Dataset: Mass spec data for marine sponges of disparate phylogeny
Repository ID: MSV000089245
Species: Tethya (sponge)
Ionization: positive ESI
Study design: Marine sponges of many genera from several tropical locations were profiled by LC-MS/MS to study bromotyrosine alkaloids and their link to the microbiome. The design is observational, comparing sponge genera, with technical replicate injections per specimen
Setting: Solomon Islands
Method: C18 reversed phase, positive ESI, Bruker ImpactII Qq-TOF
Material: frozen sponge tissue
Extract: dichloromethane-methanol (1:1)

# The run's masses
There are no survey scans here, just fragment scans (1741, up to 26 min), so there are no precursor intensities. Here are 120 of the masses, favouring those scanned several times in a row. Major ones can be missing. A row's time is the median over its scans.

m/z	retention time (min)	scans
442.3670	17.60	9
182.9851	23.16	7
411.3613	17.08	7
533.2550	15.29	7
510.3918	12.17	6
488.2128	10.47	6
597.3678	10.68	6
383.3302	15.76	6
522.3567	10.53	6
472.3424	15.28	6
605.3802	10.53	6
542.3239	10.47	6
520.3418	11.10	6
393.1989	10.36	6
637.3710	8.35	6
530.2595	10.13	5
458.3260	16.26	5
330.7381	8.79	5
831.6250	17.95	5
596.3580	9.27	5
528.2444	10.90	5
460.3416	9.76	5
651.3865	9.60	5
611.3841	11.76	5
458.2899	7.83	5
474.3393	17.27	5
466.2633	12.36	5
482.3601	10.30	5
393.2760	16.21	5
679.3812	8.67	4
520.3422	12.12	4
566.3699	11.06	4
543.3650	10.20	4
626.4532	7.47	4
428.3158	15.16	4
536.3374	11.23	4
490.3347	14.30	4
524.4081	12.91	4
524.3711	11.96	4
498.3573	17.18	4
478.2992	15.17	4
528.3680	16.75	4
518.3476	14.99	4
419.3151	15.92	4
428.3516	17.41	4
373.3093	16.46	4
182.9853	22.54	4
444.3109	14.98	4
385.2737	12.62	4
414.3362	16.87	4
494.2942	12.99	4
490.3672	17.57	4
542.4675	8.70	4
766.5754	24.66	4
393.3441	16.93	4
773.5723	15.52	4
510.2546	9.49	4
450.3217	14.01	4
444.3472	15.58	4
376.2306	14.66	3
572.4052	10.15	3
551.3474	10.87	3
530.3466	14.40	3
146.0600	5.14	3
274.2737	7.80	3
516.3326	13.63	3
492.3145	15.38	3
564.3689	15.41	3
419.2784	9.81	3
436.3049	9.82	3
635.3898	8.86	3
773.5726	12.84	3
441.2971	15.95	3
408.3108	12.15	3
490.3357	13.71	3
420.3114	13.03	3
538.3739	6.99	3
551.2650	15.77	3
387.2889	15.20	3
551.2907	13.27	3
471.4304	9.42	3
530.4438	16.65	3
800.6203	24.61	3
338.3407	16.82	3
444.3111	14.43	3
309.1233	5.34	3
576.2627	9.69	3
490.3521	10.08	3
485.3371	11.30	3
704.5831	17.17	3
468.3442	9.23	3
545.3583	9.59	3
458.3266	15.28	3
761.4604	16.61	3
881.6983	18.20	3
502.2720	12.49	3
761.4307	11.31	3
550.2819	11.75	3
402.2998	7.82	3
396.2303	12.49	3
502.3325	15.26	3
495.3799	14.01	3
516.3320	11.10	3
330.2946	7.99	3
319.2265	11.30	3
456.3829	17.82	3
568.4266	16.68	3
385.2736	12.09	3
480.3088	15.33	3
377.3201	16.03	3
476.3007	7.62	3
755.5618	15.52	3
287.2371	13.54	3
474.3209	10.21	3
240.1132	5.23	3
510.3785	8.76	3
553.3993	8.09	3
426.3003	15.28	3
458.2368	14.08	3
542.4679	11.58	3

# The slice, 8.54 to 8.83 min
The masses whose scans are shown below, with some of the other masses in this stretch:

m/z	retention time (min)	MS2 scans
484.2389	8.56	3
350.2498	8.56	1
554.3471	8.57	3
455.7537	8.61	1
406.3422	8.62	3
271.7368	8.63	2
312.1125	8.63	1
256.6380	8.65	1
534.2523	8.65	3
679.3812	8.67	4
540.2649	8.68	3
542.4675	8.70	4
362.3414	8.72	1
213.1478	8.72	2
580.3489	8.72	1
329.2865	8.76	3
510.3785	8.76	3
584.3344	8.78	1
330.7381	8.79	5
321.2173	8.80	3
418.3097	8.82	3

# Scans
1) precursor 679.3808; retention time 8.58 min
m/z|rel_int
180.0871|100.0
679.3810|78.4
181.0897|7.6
Tentative formulas, best first: C35H55N2O11+ 0.24.

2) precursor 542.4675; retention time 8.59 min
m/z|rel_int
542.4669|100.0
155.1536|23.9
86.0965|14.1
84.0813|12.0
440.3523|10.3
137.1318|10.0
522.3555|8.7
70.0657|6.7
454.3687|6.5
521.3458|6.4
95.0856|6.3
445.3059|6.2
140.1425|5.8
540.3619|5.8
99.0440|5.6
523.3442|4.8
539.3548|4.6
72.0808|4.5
Best ion formula, uncertain: C34H60N3O2+.
Peak assignments: 70.0657 = C4H8N+ | 72.0808 = C4H10N+ | 84.0813 = C5H10N+ | 86.0965 = C5H12N+ | 95.0856 = C7H11+ | 99.0440 = C5H7O2+ | 140.1425 = C9H18N+ | 155.1536 = C9H19N2+ | 440.3523 = C29H46NO2+ (C5H14N2 lost) | 454.3687 = C30H48NO2+ (C4H12N2 lost) | 542.4669 = C34H60N3O2+ precursor

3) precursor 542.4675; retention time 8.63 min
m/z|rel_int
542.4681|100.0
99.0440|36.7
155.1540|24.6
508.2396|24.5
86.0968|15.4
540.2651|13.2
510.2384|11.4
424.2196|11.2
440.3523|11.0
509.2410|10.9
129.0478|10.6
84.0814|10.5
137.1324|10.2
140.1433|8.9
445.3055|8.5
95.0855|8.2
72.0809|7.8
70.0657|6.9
Low-mass fragments fit 155.1540 C9H19N2+, 140.1433 C9H18N+, 95.0855 C7H11+, 86.0968 C5H12N+, 84.0814 C5H10N+, 72.0809 C4H10N+, 70.0657 C4H8N+. Possible markers: 86.0968 (leucine or isoleucine immonium), 84.0814 (lysine or pipecolate immonium), 70.0657 (proline immonium).

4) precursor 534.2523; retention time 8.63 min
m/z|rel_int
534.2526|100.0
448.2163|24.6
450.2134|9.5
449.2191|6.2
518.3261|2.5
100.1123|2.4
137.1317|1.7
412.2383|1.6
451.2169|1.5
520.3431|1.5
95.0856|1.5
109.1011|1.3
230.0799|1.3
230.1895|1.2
Low-mass fragments fit 109.1011 C8H13+, 100.1123 C6H14N+, 95.0856 C7H11+. Tentative formulas, best first: C24H40NO12+ 0.34.

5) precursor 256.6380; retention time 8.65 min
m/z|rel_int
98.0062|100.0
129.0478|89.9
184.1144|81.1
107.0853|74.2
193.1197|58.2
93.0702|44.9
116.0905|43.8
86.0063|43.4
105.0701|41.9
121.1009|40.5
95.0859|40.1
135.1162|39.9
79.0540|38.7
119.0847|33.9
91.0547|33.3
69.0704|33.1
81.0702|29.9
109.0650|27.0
No confident match or formula.

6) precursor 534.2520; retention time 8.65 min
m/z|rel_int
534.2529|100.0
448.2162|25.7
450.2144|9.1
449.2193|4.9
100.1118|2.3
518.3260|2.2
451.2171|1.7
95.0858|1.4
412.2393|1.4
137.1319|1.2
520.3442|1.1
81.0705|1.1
Low-mass fragments fit 100.1118 C6H14N+, 95.0858 C7H11+. Tentative formulas, best first: C24H40NO12+ 0.21.

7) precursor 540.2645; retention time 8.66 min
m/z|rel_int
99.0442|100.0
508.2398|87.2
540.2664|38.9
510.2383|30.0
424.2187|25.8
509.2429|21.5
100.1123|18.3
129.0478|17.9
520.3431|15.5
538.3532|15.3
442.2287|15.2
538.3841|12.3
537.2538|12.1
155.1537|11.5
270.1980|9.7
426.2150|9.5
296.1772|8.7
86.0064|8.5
Mass differences fit CH4O to 508.2398. Low-mass fragments fit 155.1537 C9H19N2+, 100.1123 C6H14N+.

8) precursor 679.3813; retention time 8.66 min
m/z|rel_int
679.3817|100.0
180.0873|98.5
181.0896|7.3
Tentative formulas, best first: C35H55N2O11+ 0.16.

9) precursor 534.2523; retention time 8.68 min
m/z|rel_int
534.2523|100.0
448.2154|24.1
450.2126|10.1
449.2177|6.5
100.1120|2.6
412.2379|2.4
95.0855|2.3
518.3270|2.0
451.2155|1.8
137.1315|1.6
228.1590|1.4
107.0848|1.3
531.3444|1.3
Best ion formula, uncertain: C24H40NO12+. Another ion of the same compound would help confirm this.
Peak assignments: 95.0855 = C7H11+ | 107.0848 = C8H11+ | 228.1590 = C12H22NO3+ | 448.2154 = C20H34NO10+ (C4H6O2 lost) | 450.2126 = C23H32NO8+ | 534.2523 = C24H40NO12+ precursor

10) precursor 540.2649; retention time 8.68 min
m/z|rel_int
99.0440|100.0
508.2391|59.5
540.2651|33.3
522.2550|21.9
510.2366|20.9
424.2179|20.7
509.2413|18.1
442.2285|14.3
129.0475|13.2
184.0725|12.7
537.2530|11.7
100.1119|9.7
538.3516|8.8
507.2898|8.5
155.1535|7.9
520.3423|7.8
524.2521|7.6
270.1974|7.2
Mass differences fit H2O to 522.2550, CH4O to 508.2391. Low-mass fragments fit 155.1535 C9H19N2+, 100.1119 C6H14N+.

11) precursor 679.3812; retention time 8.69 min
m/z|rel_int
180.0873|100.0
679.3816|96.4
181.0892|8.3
Tentative formulas, best first: C35H55N2O11+ 0.16.

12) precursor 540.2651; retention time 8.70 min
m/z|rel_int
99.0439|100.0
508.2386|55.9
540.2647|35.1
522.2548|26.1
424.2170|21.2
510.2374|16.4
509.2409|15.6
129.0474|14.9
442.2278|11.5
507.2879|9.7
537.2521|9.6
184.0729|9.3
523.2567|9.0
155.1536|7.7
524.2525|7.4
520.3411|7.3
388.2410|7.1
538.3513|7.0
Mass differences fit H2O to 522.2548, CH4O to 508.2386. Low-mass fragments fit 155.1536 C9H19N2+.

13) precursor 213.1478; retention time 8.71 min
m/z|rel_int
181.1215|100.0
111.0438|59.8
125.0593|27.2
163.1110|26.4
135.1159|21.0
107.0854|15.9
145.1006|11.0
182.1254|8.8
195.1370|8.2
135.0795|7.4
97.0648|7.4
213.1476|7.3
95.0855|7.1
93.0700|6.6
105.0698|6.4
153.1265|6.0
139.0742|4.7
The ion is C12H21O3+.
Peak assignments: 93.0700 = C7H9+ (C5H12O3 lost) | 95.0855 = C7H11+ (C5H10O3 lost) | 97.0648 = C6H9O+ (C6H12O2 lost) | 105.0698 = C8H9+ | 107.0854 = C8H11+ (C4H10O3 lost) | 111.0438 = C6H7O2+ (C6H14O lost) | 125.0593 = C7H9O2+ (C5H12O lost) | 135.0795 = C9H11O+ | 139.0742 = C8H11O2+ (C4H10O lost) | 145.1006 = C11H13+ | 153.1265 = C10H17O+ (C2H4O2 lost) | 163.1110 = C11H15O+ | 181.1215 = C11H17O2+ (CH4O lost) | 195.1370 = C12H19O2+ (H2O lost) | 213.1476 = C12H21O3+ precursor

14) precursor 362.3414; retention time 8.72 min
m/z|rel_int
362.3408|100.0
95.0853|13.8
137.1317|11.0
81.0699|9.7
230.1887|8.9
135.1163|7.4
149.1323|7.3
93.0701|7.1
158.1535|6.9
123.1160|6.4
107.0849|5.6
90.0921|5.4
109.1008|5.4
Likely formula C24H43NO ([M+H]+, ion C24H44NO+). Class: Prenol lipids.
Peak assignments: 81.0699 = C6H9+ | 90.0921 = C4H12NO+ | 93.0701 = C7H9+ | 95.0853 = C7H11+ | 107.0849 = C8H11+ | 109.1008 = C8H13+ | 149.1323 = C11H17+ | 158.1535 = C9H20NO+ | 362.3408 = C24H44NO+ precursor

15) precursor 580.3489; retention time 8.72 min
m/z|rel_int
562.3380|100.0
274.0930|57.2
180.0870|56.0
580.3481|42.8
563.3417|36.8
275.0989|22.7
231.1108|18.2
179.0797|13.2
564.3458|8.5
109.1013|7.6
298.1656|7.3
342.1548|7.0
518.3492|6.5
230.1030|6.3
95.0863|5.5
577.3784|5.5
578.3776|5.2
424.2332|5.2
Mass differences fit H2O to 562.3380. Tentative formulas, best first: C31H50NO9+ 0.75; C29H51NNaO9+ 0.10. Under C31H50NO9+: peaks explained: 562.3380 C31H48NO8+, 518.3492 C30H48NO6+, 424.2332 C22H34NO7+, 342.1548 C16H24NO7+, 298.1656 C15H24NO5+, 274.0930 C11H16NO7+, 230.1030 C10H16NO5+, 180.0870 C6H14NO5+, 109.1013 C8H13+, 95.0863 C7H11+.

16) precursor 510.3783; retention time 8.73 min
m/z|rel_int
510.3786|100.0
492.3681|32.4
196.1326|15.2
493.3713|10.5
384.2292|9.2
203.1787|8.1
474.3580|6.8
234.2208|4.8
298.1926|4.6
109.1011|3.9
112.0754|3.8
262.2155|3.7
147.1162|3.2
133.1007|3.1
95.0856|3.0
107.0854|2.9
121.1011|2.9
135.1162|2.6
The ion is C29H52NO6+.
Peak assignments: 95.0856 = C7H11+ | 107.0854 = C8H11+ | 109.1011 = C8H13+ | 112.0754 = C6H10NO+ | 133.1007 = C10H13+ | 147.1162 = C11H15+ | 196.1326 = C11H18NO2+ | 203.1787 = C15H23+ | 234.2208 = C16H28N+ | 262.2155 = C17H28NO+ | 474.3580 = C29H48NO4+ (2 H2O lost) | 492.3681 = C29H50NO5+ (H2O lost) | 510.3786 = C29H52NO6+ precursor

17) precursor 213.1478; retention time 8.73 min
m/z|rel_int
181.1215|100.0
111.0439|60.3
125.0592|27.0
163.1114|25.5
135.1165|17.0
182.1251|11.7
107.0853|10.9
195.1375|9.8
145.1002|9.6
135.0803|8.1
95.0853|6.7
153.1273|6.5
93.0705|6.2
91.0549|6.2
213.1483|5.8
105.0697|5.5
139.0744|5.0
The ion is C12H21O3+.
Peak assignments: 91.0549 = C7H7+ | 93.0705 = C7H9+ (C5H12O3 lost) | 95.0853 = C7H11+ (C5H10O3 lost) | 105.0697 = C8H9+ | 107.0853 = C8H11+ (C4H10O3 lost) | 111.0439 = C6H7O2+ (C6H14O lost) | 125.0592 = C7H9O2+ (C5H12O lost) | 135.0803 = C9H11O+ | 139.0744 = C8H11O2+ (C4H10O lost) | 145.1002 = C11H13+ | 153.1273 = C10H17O+ (C2H4O2 lost) | 163.1114 = C11H15O+ | 181.1215 = C11H17O2+ (CH4O lost) | 195.1375 = C12H19O2+ (H2O lost) | 213.1483 = C12H21O3+ precursor

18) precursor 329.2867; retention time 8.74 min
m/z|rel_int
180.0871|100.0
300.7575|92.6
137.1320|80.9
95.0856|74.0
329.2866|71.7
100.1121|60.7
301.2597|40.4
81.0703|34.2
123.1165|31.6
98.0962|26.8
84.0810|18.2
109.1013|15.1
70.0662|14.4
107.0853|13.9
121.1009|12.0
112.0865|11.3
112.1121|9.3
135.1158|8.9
Low-mass fragments fit 112.1121 C7H14N+, 109.1013 C8H13+, 107.0853 C8H11+, 100.1121 C6H14N+, 98.0962 C6H12N+, 95.0856 C7H11+, 84.0810 C5H10N+, 81.0703 C6H9+, 70.0662 C4H8N+. Possible markers: 84.0810 (lysine or pipecolate immonium).

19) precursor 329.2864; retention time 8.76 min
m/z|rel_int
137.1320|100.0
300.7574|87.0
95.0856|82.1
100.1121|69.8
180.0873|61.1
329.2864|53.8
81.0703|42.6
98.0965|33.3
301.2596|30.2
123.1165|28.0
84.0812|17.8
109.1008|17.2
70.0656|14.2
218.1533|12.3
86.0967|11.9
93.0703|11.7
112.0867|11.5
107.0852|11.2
Low-mass fragments fit 109.1008 C8H13+, 107.0852 C8H11+, 100.1121 C6H14N+, 98.0965 C6H12N+, 95.0856 C7H11+, 93.0703 C7H9+, 86.0967 C5H12N+, 84.0812 C5H10N+, 81.0703 C6H9+, 70.0656 C4H8N+. Possible markers: 84.0812 (lysine or pipecolate immonium).

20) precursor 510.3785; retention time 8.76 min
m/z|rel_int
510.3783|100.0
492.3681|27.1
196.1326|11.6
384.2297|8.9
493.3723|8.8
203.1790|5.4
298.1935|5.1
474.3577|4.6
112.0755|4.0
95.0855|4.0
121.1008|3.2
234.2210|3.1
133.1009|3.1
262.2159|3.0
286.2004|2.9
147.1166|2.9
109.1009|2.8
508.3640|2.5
The ion is C29H52NO6+.
Peak assignments: 95.0855 = C7H11+ | 109.1009 = C8H13+ | 112.0755 = C6H10NO+ | 133.1009 = C10H13+ | 147.1166 = C11H15+ | 196.1326 = C11H18NO2+ | 203.1790 = C15H23+ | 234.2210 = C16H28N+ | 262.2159 = C17H28NO+ | 286.2004 = C15H28NO4+ | 474.3577 = C29H48NO4+ (2 H2O lost) | 492.3681 = C29H50NO5+ (H2O lost) | 510.3783 = C29H52NO6+ precursor

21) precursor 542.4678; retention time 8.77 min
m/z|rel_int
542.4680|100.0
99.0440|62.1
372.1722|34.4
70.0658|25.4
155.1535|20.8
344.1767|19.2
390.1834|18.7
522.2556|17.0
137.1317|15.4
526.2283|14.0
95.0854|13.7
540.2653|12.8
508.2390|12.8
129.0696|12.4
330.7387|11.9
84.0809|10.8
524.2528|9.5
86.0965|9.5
Low-mass fragments fit 155.1535 C9H19N2+, 129.0696 C10H9+, 95.0854 C7H11+, 86.0965 C5H12N+, 84.0809 C5H10N+, 70.0658 C4H8N+. Possible markers: 84.0809 (lysine or pipecolate immonium), 70.0658 (proline immonium).

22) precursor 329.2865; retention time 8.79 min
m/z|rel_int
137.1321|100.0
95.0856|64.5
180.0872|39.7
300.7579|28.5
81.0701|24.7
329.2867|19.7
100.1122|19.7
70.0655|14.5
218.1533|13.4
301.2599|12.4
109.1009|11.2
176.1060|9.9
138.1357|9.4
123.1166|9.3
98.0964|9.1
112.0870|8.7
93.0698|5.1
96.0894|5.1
Low-mass fragments fit 109.1009 C8H13+, 100.1122 C6H14N+, 98.0964 C6H12N+, 95.0856 C7H11+, 93.0698 C7H9+, 81.0701 C6H9+, 70.0655 C4H8N+.

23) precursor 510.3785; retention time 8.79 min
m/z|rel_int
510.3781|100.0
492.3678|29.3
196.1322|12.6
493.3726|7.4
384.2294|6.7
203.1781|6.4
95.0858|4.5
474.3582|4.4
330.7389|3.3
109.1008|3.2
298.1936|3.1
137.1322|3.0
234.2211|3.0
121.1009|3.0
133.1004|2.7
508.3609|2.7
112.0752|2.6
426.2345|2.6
The ion is C29H52NO6+.
Peak assignments: 95.0858 = C7H11+ | 109.1008 = C8H13+ | 112.0752 = C6H10NO+ | 133.1004 = C10H13+ | 196.1322 = C11H18NO2+ | 203.1781 = C15H23+ | 234.2211 = C16H28N+ | 474.3582 = C29H48NO4+ (2 H2O lost) | 492.3678 = C29H50NO5+ (H2O lost) | 510.3781 = C29H52NO6+ precursor

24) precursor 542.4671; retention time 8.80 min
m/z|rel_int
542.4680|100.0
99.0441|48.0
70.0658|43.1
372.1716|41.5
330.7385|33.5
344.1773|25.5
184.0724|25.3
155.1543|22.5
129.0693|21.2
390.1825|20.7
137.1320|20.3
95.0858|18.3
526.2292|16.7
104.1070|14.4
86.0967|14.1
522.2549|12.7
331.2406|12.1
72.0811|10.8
Low-mass fragments fit 155.1543 C9H19N2+, 129.0693 C10H9+, 104.1070 C5H14NO+, 95.0858 C7H11+, 86.0967 C5H12N+, 72.0811 C4H10N+, 70.0658 C4H8N+. Possible markers: 104.1070 (choline), 70.0658 (proline immonium).

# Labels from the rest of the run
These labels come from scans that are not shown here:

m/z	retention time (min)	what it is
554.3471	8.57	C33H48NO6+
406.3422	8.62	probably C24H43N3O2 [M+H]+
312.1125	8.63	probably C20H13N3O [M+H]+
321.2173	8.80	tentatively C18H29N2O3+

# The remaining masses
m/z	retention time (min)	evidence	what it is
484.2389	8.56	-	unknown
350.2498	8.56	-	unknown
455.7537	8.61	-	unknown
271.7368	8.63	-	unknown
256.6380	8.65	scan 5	unknown
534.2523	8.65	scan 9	tentatively C24H40NO12+
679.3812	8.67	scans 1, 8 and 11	unknown
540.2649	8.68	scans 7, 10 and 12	unknown
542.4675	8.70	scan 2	tentatively C34H60N3O2+
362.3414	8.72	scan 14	probably C24H43NO [M+H]+
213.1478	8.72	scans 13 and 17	C12H21O3+
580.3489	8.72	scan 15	unknown
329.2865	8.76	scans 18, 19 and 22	unknown
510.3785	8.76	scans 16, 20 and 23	C29H52NO6+
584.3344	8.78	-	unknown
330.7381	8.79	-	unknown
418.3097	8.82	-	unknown